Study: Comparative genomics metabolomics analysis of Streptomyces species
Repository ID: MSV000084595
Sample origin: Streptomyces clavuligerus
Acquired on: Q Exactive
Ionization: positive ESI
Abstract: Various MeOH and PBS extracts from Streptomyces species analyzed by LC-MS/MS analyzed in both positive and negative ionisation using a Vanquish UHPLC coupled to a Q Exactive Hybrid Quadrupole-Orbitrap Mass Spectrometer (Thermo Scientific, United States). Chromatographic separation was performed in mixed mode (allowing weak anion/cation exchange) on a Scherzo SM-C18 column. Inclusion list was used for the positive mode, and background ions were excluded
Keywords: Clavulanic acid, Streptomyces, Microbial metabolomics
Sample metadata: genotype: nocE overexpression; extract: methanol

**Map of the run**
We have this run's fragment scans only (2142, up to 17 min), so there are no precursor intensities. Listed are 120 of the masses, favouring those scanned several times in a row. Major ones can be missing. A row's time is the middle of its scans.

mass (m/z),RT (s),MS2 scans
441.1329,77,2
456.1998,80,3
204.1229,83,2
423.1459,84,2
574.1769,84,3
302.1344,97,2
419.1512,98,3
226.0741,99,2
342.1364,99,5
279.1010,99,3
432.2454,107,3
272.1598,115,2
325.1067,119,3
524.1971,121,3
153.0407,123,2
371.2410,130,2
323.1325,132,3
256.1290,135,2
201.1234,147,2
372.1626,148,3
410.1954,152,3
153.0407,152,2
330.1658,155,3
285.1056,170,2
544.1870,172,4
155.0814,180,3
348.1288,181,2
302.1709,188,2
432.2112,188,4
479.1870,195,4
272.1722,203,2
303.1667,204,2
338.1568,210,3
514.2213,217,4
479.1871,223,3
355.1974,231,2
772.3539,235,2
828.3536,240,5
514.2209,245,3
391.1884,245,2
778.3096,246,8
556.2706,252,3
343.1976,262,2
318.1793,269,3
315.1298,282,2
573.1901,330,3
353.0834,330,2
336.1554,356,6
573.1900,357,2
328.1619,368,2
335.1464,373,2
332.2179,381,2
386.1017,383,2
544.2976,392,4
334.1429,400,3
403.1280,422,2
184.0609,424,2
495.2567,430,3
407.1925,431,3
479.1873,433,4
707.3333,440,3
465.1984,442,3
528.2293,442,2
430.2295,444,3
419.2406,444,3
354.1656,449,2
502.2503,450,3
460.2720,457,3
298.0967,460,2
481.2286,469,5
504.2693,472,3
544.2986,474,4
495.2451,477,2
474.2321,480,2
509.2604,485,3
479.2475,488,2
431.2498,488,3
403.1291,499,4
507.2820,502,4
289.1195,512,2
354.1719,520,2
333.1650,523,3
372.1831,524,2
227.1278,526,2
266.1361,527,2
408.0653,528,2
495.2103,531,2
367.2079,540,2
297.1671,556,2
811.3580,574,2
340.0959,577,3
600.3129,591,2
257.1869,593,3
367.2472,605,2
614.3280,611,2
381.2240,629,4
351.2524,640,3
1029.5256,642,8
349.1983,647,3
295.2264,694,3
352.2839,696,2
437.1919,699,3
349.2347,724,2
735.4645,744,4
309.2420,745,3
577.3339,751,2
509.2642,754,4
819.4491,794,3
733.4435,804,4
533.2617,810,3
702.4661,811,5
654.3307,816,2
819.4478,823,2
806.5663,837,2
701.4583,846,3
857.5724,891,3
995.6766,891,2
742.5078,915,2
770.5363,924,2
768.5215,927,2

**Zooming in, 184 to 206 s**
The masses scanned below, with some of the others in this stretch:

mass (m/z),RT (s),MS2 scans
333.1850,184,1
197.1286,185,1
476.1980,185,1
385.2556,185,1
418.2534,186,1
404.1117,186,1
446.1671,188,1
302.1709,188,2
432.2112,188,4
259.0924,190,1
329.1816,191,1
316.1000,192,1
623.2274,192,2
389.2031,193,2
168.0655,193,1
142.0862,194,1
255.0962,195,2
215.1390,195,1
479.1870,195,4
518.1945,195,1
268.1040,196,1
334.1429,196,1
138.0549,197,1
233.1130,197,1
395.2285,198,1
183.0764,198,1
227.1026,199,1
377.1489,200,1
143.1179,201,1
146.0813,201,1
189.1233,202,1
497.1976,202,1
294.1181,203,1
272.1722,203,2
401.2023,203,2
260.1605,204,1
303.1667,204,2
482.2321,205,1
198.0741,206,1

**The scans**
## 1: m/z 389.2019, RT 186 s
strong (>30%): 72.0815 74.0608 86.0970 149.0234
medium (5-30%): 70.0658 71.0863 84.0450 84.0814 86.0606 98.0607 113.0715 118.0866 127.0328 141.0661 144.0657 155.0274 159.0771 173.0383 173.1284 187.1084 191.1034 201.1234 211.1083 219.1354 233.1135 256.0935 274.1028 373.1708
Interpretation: Ion formula probably C16H29N4O7+. This scan alone may not settle the call. Estimated probability 0.70.
Peak assignments: 256.0935 C10H14N3O5+ | 233.1135 C9H17N2O5+ | 219.1354 C9H19N2O4+ | 211.1083 C10H15N2O3+ | 201.1234 C9H17N2O3+ | 191.1034 C7H15N2O4+ | 187.1084 C8H15N2O3+ | 173.1284 C8H17N2O2+ | 159.0771 C6H11N2O3+ | 149.0234 C8H5O3+ | 144.0657 C6H10NO3+ | 141.0661 C6H9N2O2+ | 118.0866 C5H12NO2+ | 113.0715 C5H9N2O+ | 98.0607 C5H8NO+ | 86.0970 C5H12N+ | 86.0606 C4H8NO+ | 84.0814 C5H10N+ | 84.0450 C4H6NO+ | 74.0608 C3H8NO+ | 72.0815 C4H10N+ | 71.0863 C5H11+ | 70.0658 C4H8N+

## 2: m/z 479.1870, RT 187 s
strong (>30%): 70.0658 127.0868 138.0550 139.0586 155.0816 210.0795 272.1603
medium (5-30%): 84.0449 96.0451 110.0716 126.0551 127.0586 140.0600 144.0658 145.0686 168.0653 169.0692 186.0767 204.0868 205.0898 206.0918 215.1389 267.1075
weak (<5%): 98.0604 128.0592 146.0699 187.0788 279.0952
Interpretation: Composition C19H31N2O12+; not identified further. Estimated probability 0.93.
Peak assignments: 267.1075 C10H19O8+ | 215.1389 C10H19N2O3+ | 210.0795 C13H10N2O+• | 204.0868 C8H14NO5+ | 186.0767 C8H12NO4+ | 168.0653 C8H10NO3+ | 155.0816 C7H11N2O2+ | 144.0658 C6H10NO3+ | 138.0550 C7H8NO2+ | 127.0868 C6H11N2O+ | 126.0551 C6H8NO2+ | 98.0604 C5H8NO+ | 96.0451 C5H6NO+ | 84.0449 C4H6NO+ | 70.0658 C4H8N+

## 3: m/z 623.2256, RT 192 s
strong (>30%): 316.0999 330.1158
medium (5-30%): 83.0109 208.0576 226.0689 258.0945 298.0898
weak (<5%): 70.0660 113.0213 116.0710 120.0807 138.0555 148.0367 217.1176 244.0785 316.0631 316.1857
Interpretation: Ion formula probably C23H40N2NaO16+. Estimated probability 0.57.
Peak assignments: 330.1158 C12H21NNaO8+ | 298.0898 C11H17NNaO7+ | 258.0945 C9H17NNaO6+ | 226.0689 C8H13NNaO5+ | 208.0576 C8H11NNaO4+ | 116.0710 C5H10NO2+ | 83.0109 C2H4NaO2+

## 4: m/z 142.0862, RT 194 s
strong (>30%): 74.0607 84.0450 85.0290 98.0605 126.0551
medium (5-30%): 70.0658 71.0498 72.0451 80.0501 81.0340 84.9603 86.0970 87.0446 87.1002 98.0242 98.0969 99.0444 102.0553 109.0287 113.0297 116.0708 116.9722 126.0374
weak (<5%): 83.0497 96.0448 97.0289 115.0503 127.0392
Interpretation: Composition C7H12NO2+; not identified further. Estimated probability 0.94.
Peak assignments: 126.0551 C6H8NO2+ | 116.0708 C5H10NO2+ | 102.0553 C4H8NO2+ | 99.0444 C5H7O2+ | 98.0969 C6H12N+ | 98.0605 C5H8NO+ | 98.0242 C4H4NO2+ | 97.0289 C5H5O2+ | 96.0448 C5H6NO+ | 87.0446 C4H7O2+ | 86.0970 C5H12N+ | 85.0290 C4H5O2+ | 84.0450 C4H6NO+ | 83.0497 C5H7O+ | 81.0340 C5H5O+ | 80.0501 C5H6N+ | 74.0607 C3H8NO+ | 72.0451 C3H6NO+ | 71.0498 C4H7O+ | 70.0658 C4H8N+

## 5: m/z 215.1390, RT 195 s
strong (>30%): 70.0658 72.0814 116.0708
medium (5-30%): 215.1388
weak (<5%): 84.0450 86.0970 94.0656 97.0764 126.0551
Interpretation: Composition C10H19N2O3+; not identified further. Estimated probability 1.00. Class: Carboxylic acids and derivatives.
Peak assignments: 215.1388 precursor | 116.0708 C5H10NO2+ | 94.0656 C6H8N+ | 72.0814 C4H10N+ | 70.0658 C4H8N+

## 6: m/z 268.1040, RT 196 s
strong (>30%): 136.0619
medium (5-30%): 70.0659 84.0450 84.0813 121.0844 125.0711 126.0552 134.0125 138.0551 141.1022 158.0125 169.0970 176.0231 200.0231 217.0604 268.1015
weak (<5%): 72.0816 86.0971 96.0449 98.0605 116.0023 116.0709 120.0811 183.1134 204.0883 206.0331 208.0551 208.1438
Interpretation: C10H14N5O4+; most likely C10H13N5O4 as [M+H]+. No structure assigned. Estimated probability 0.76.
Peak assignments: 268.1015 precursor | 204.0883 C9H10N5O+ | 169.0970 C8H13N2O2+ | 141.1022 C7H13N2O+ | 138.0551 C7H8NO2+ | 136.0619 C5H6N5+ | 126.0552 C6H8NO2+ | 125.0711 C6H9N2O+ | 120.0811 C8H10N+ | 116.0709 C5H10NO2+ | 96.0449 C5H6NO+ | 84.0813 C5H10N+ | 84.0450 C4H6NO+ | 72.0816 C4H10N+ | 70.0659 C4H8N+

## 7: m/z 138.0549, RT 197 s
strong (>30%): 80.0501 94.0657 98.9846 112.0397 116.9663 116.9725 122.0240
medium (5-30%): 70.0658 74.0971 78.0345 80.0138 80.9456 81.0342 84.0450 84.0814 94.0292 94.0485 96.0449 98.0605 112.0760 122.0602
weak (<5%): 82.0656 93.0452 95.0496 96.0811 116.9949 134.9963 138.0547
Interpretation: Composition C7H8NO2+; not identified further. Possibly formed in the source. Estimated probability 0.93.
Peak assignments: 138.0547 precursor | 122.0240 C6H4NO2+ | 112.0397 C5H6NO2+ | 96.0449 C5H6NO+ | 94.0657 C6H8N+ | 94.0292 C5H4NO+ | 84.0450 C4H6NO+ | 81.0342 C5H5O+ | 80.0501 C5H6N+ | 80.0138 C4H2NO+ | 78.0345 C5H4N+

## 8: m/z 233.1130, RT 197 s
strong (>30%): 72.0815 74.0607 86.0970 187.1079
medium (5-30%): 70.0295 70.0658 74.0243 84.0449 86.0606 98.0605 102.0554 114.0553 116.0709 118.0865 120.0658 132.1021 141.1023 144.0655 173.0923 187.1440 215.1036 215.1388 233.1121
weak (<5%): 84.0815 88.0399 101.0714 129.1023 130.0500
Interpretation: C9H17N2O5+; most likely C9H16N2O5 as [M+H]+. No structure assigned. Estimated probability 0.99.
Peak assignments: 233.1121 precursor | 215.1036 C9H15N2O4+ | 187.1079 C8H15N2O3+ | 173.0923 C7H13N2O3+ | 144.0655 C6H10NO3+ | 141.1023 C7H13N2O+ | 132.1021 C6H14NO2+ | 130.0500 C5H8NO3+ | 120.0658 C4H10NO3+ | 118.0865 C5H12NO2+ | 116.0709 C5H10NO2+ | 114.0553 C5H8NO2+ | 102.0554 C4H8NO2+ | 101.0714 C4H9N2O+ | 98.0605 C5H8NO+ | 88.0399 C3H6NO2+ | 86.0970 C5H12N+ | 86.0606 C4H8NO+ | 84.0815 C5H10N+ | 84.0449 C4H6NO+ | 74.0607 C3H8NO+ | 74.0243 C2H4NO2+ | 72.0815 C4H10N+ | 70.0658 C4H8N+ | 70.0295 C3H4NO+

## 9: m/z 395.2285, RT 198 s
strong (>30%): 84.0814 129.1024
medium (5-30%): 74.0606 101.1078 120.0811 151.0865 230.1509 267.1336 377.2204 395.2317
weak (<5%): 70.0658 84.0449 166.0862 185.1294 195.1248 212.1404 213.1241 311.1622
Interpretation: [M+H]+ of C19H30N4O5; a weak lead is Lys-Thr-Phe, CC(O)C(NC(=O)C(N)CCCCN)C(=O)NC(Cc1ccccc1)C(=O)O or something close to it. Estimated probability 0.53. Class: Polypeptides.
Candidates for C19H30N4O5 [M+H]+, with the chance of each: 0.44 Lys-Thr-Phe, CC(O)C(NC(=O)C(N)CCCCN)C(=O)NC(Cc1ccccc1)C(=O)O | 0.56 something else
Peak assignments: 395.2317 precursor | 377.2204 C19H29N4O4+ | 267.1336 C13H19N2O4+ | 230.1509 C10H20N3O3+ | 151.0865 C8H11N2O+ | 129.1024 C6H13N2O+ | 120.0811 C8H10N+ | 101.1078 C5H13N2+ | 84.0814 C5H10N+ | 74.0606 C3H8NO+

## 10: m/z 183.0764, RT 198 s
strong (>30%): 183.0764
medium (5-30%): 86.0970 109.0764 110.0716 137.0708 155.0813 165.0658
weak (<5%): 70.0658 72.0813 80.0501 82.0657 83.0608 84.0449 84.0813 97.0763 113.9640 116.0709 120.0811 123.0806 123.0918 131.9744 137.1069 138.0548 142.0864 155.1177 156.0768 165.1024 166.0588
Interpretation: Composition C8H11N2O3+; not identified further. Estimated probability 0.99.
Peak assignments: 183.0764 precursor | 165.0658 C8H9N2O2+ | 155.0813 C7H11N2O2+ | 138.0548 C7H8NO2+ | 137.0708 C7H9N2O+ | 116.0709 C5H10NO2+ | 109.0764 C6H9N2+ | 97.0763 C5H9N2+ | 84.0813 C5H10N+ | 84.0449 C4H6NO+ | 82.0657 C5H8N+ | 80.0501 C5H6N+ | 70.0658 C4H8N+

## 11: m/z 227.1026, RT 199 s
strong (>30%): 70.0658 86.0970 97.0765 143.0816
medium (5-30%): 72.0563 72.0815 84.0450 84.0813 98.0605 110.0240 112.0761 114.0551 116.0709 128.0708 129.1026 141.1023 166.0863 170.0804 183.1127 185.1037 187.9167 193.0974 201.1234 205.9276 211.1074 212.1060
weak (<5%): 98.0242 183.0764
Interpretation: C10H15N2O4+; most likely C10H14N2O4 as [M+H]+. No structure assigned. Estimated probability 0.84. Class: Carboxylic acids and derivatives.
Peak assignments: 183.1127 C9H15N2O2+ | 183.0764 C8H11N2O3+ | 166.0863 C9H12NO2+ | 143.0816 C6H11N2O2+ | 141.1023 C7H13N2O+ | 129.1026 C6H13N2O+ | 128.0708 C6H10NO2+ | 116.0709 C5H10NO2+ | 114.0551 C5H8NO2+ | 112.0761 C6H10NO+ | 110.0240 C5H4NO2+ | 98.0605 C5H8NO+ | 98.0242 C4H4NO2+ | 97.0765 C5H9N2+ | 86.0970 C5H12N+ | 84.0813 C5H10N+ | 84.0450 C4H6NO+ | 72.0815 C4H10N+ | 70.0658 C4H8N+

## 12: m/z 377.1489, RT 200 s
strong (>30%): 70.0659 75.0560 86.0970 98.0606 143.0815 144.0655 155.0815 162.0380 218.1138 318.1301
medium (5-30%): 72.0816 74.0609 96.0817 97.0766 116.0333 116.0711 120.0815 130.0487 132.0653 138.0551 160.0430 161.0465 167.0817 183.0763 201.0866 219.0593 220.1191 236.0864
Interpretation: Ion formula probably C14H25N4O6S+. Estimated probability 0.89. Class: Carboxylic acids and derivatives.
Peak assignments: 236.0864 C11H14N3OS+ | 219.0593 C11H11N2OS+ | 218.1138 C8H16N3O4+ | 201.0866 C8H13N2O4+ | 183.0763 C8H11N2O3+ | 167.0817 C8H11N2O2+ | 162.0380 C9H8NS+ | 161.0465 C7H5N4O+ | 160.0430 C6H10NO2S+ | 155.0815 C7H11N2O2+ | 144.0655 C6H10NO3+ | 143.0815 C6H11N2O2+ | 138.0551 C7H8NO2+ | 132.0653 C5H10NO3+ | 120.0815 C8H10N+ | 116.0711 C5H10NO2+ | 98.0606 C5H8NO+ | 97.0766 C5H9N2+ | 96.0817 C6H10N+ | 86.0970 C5H12N+ | 75.0560 C2H7N2O+ | 74.0609 C3H8NO+ | 72.0816 C4H10N+ | 70.0659 C4H8N+

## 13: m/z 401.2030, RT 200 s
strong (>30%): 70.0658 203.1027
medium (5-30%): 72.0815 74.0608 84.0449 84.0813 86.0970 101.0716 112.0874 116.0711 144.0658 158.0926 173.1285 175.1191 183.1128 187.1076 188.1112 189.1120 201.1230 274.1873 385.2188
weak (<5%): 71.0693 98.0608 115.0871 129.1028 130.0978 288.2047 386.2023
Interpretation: Ion formula probably C17H29N4O7+. Estimated probability 0.54.
Peak assignments: 203.1027 C8H15N2O4+ | 201.1230 C9H17N2O3+ | 189.1120 C9H17O4+ | 187.1076 C8H15N2O3+ | 183.1128 C9H15N2O2+ | 175.1191 C6H15N4O2+ | 173.1285 C8H17N2O2+ | 158.0926 C6H12N3O2+ | 144.0658 C6H10NO3+ | 130.0978 C5H12N3O+ | 116.0711 C5H10NO2+ | 112.0874 C5H10N3+ | 101.0716 C4H9N2O+ | 86.0970 C5H12N+ | 84.0813 C5H10N+ | 84.0449 C4H6NO+ | 74.0608 C3H8NO+ | 72.0815 C4H10N+ | 70.0658 C4H8N+

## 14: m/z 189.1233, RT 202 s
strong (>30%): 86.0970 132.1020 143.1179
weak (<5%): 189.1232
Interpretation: C8H17N2O3+; most likely C8H16N2O3 as [M+H]+. No structure assigned. Estimated probability 0.98. Class: Carboxylic acids and derivatives.
Candidates for C8H16N2O3 [M+H]+, with the chance of each: 0.16 Gly-Ile, CCC(C)C(NC(=O)CN)C(=O)O | 0.12 Gly-Leu, CC(C)CC(NC(=O)CN)C(=O)O | 0.72 something else
Peak assignments: 189.1232 precursor | 143.1179 C7H15N2O+ | 132.1020 C6H14NO2+ | 86.0970 C5H12N+

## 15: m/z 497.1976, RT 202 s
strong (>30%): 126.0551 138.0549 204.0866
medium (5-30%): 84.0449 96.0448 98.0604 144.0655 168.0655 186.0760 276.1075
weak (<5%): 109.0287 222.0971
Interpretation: [M+H]+ of (NAG)(NAM)-None (C19H32N2O13); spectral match. C(O)C1OC(O)C(NC(C)=O)C(OC(C)C(=O)O)C1OC1OC(CO)C(O)C(O)C1NC(C)=O. Compound class: Organic oxygen compounds > Organooxygen compounds.
Peak assignments: 276.1075 C11H18NO7+ (piece *C1C(CO)OC(O)C(NC(C)=O)C1OC(C)C(=O)O) | 204.0866 C8H14NO5+ HexNAc oxonium | 186.0760 C8H12NO4+ | 168.0655 C8H10NO3+ | 144.0655 C6H10NO3+ | 138.0549 C7H8NO2+ | 126.0551 C6H8NO2+ | 98.0604 C5H8NO+ | 84.0449 C4H6NO+

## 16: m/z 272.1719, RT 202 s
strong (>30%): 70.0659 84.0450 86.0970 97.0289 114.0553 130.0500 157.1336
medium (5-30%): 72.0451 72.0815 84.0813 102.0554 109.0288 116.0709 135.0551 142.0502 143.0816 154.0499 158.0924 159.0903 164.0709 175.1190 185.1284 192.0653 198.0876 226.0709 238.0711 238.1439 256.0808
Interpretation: By mass alone: 158.0924 C6H12N3O2+, 157.1336 C8H17N2O+, 143.0816 C6H11N2O2+, 135.0551 C7H7N2O+, 84.0813 C5H10N+.

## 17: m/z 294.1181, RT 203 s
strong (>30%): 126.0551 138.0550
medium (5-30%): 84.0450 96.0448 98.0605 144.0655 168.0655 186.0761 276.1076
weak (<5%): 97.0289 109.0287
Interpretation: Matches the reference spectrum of N-Acetylmuramic Acid. Formula C11H19NO8, ion [M+H]+, structure CC(=O)NC1C(O)OC(CO)C(O)C1OC(C)C(=O)O. (Organic oxygen compounds / Organooxygen compounds).
Peak assignments: 276.1076 C11H18NO7+ | 186.0761 C8H12NO4+ | 168.0655 C8H10NO3+ | 144.0655 C6H10NO3+ | 138.0550 C7H8NO2+ | 126.0551 C6H8NO2+ | 109.0287 C6H5O2+ | 98.0605 C5H8NO+ | 97.0289 C5H5O2+ | 96.0448 C5H6NO+ | 84.0450 C4H6NO+

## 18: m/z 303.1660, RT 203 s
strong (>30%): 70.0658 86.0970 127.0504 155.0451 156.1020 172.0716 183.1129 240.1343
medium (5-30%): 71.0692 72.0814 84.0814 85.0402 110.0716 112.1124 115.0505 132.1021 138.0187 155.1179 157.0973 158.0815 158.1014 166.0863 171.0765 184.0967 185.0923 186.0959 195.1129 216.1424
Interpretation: Ion formula probably C12H23N4O5+. This scan alone may not settle the call. Estimated probability 0.75.
Peak assignments: 240.1343 C11H18N3O3+ | 195.1129 C10H15N2O2+ | 185.0923 C8H13N2O3+ | 184.0967 C9H14NO3+ | 183.1129 C9H15N2O2+ | 172.0716 C6H10N3O3+ | 171.0765 C7H11N2O3+ | 166.0863 C9H12NO2+ | 158.0815 C7H12NO3+ | 157.0973 C7H13N2O2+ | 156.1020 C8H14NO2+ | 155.1179 C8H15N2O+ | 155.0451 C6H7N2O3+ | 138.0187 C6H4NO3+ | 132.1021 C6H14NO2+ | 127.0504 C5H7N2O2+ | 115.0505 C4H7N2O2+ | 112.1124 C7H14N+ | 110.0716 C5H8N3+ | 86.0970 C5H12N+ | 85.0402 C3H5N2O+ | 84.0814 C5H10N+ | 72.0814 C4H10N+ | 70.0658 C4H8N+

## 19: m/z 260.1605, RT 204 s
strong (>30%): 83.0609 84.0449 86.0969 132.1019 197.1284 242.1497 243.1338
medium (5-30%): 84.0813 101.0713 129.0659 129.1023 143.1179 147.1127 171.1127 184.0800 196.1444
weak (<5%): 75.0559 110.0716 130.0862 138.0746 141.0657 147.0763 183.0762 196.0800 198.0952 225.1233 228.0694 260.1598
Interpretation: C11H22N3O4+; most likely C11H21N3O4 as [M+H]+. No structure assigned. Estimated probability 0.97. Class: Carboxylic acids and derivatives.
Candidates for C11H21N3O4 [M+H]+, with the chance of each: 0.10 Gln-Ile, CCC(C)C(NC(=O)C(N)CCC(N)=O)C(=O)O | 0.06 Gln-Leu, CC(C)CC(NC(=O)C(N)CCC(N)=O)C(=O)O | 0.84 something else
Peak assignments: 260.1598 precursor | 243.1338 C11H19N2O4+ | 242.1497 C11H20N3O3+ | 197.1284 C10H17N2O2+ | 196.1444 C10H18N3O+ | 183.0762 C8H11N2O3+ | 171.1127 C8H15N2O2+ | 147.1127 C6H15N2O2+ | 143.1179 C7H15N2O+ | 132.1019 C6H14NO2+ | 130.0862 C6H12NO2+ | 129.1023 C6H13N2O+ | 129.0659 C5H9N2O2+ | 101.0713 C4H9N2O+ | 86.0969 C5H12N+ | 84.0813 C5H10N+ | 84.0449 C4H6NO+ | 83.0609 C4H7N2+

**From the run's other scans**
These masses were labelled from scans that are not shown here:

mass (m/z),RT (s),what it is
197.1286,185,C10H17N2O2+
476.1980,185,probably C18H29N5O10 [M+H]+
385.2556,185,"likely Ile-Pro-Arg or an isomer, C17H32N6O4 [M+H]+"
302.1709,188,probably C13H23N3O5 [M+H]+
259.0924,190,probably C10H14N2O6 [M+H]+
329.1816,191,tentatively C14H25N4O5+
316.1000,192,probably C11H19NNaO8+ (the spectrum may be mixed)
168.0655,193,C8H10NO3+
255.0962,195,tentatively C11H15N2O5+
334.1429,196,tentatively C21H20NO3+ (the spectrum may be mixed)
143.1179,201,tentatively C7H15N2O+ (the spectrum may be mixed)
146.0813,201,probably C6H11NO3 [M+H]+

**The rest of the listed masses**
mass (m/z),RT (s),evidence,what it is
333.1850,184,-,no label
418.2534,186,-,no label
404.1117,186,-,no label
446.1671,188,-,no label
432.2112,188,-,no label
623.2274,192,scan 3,tentatively C23H40N2NaO16+
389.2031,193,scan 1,tentatively C16H29N4O7+
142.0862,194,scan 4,C7H12NO2+
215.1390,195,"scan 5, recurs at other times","C10H19N2O3+ (perhaps background, or a peak's tail)"
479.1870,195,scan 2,C19H31N2O12+
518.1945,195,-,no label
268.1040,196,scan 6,probably C10H13N5O4 [M+H]+
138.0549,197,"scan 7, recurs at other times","C7H8NO2+ (perhaps background, or a peak's tail)"
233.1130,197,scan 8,probably C9H16N2O5 [M+H]+
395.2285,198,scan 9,"tentatively Lys-Thr-Phe or an isomer, C19H30N4O5 [M+H]+"
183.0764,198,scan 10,C8H11N2O3+
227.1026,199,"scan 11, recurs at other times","probably C10H14N2O4 [M+H]+ (perhaps background, or a peak's tail)"
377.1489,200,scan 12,tentatively C14H25N4O6S+
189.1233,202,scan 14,probably C8H16N2O3 [M+H]+
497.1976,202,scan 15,"putatively (NAG)(NAM)-None, C19H32N2O13 [M+H]+"
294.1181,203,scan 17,"putatively N-Acetylmuramic Acid, C11H19NO8 [M+H]+"
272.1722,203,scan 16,no label
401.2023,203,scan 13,tentatively C17H29N4O7+
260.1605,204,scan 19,probably C11H21N3O4 [M+H]+
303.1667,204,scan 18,tentatively C12H23N4O5+
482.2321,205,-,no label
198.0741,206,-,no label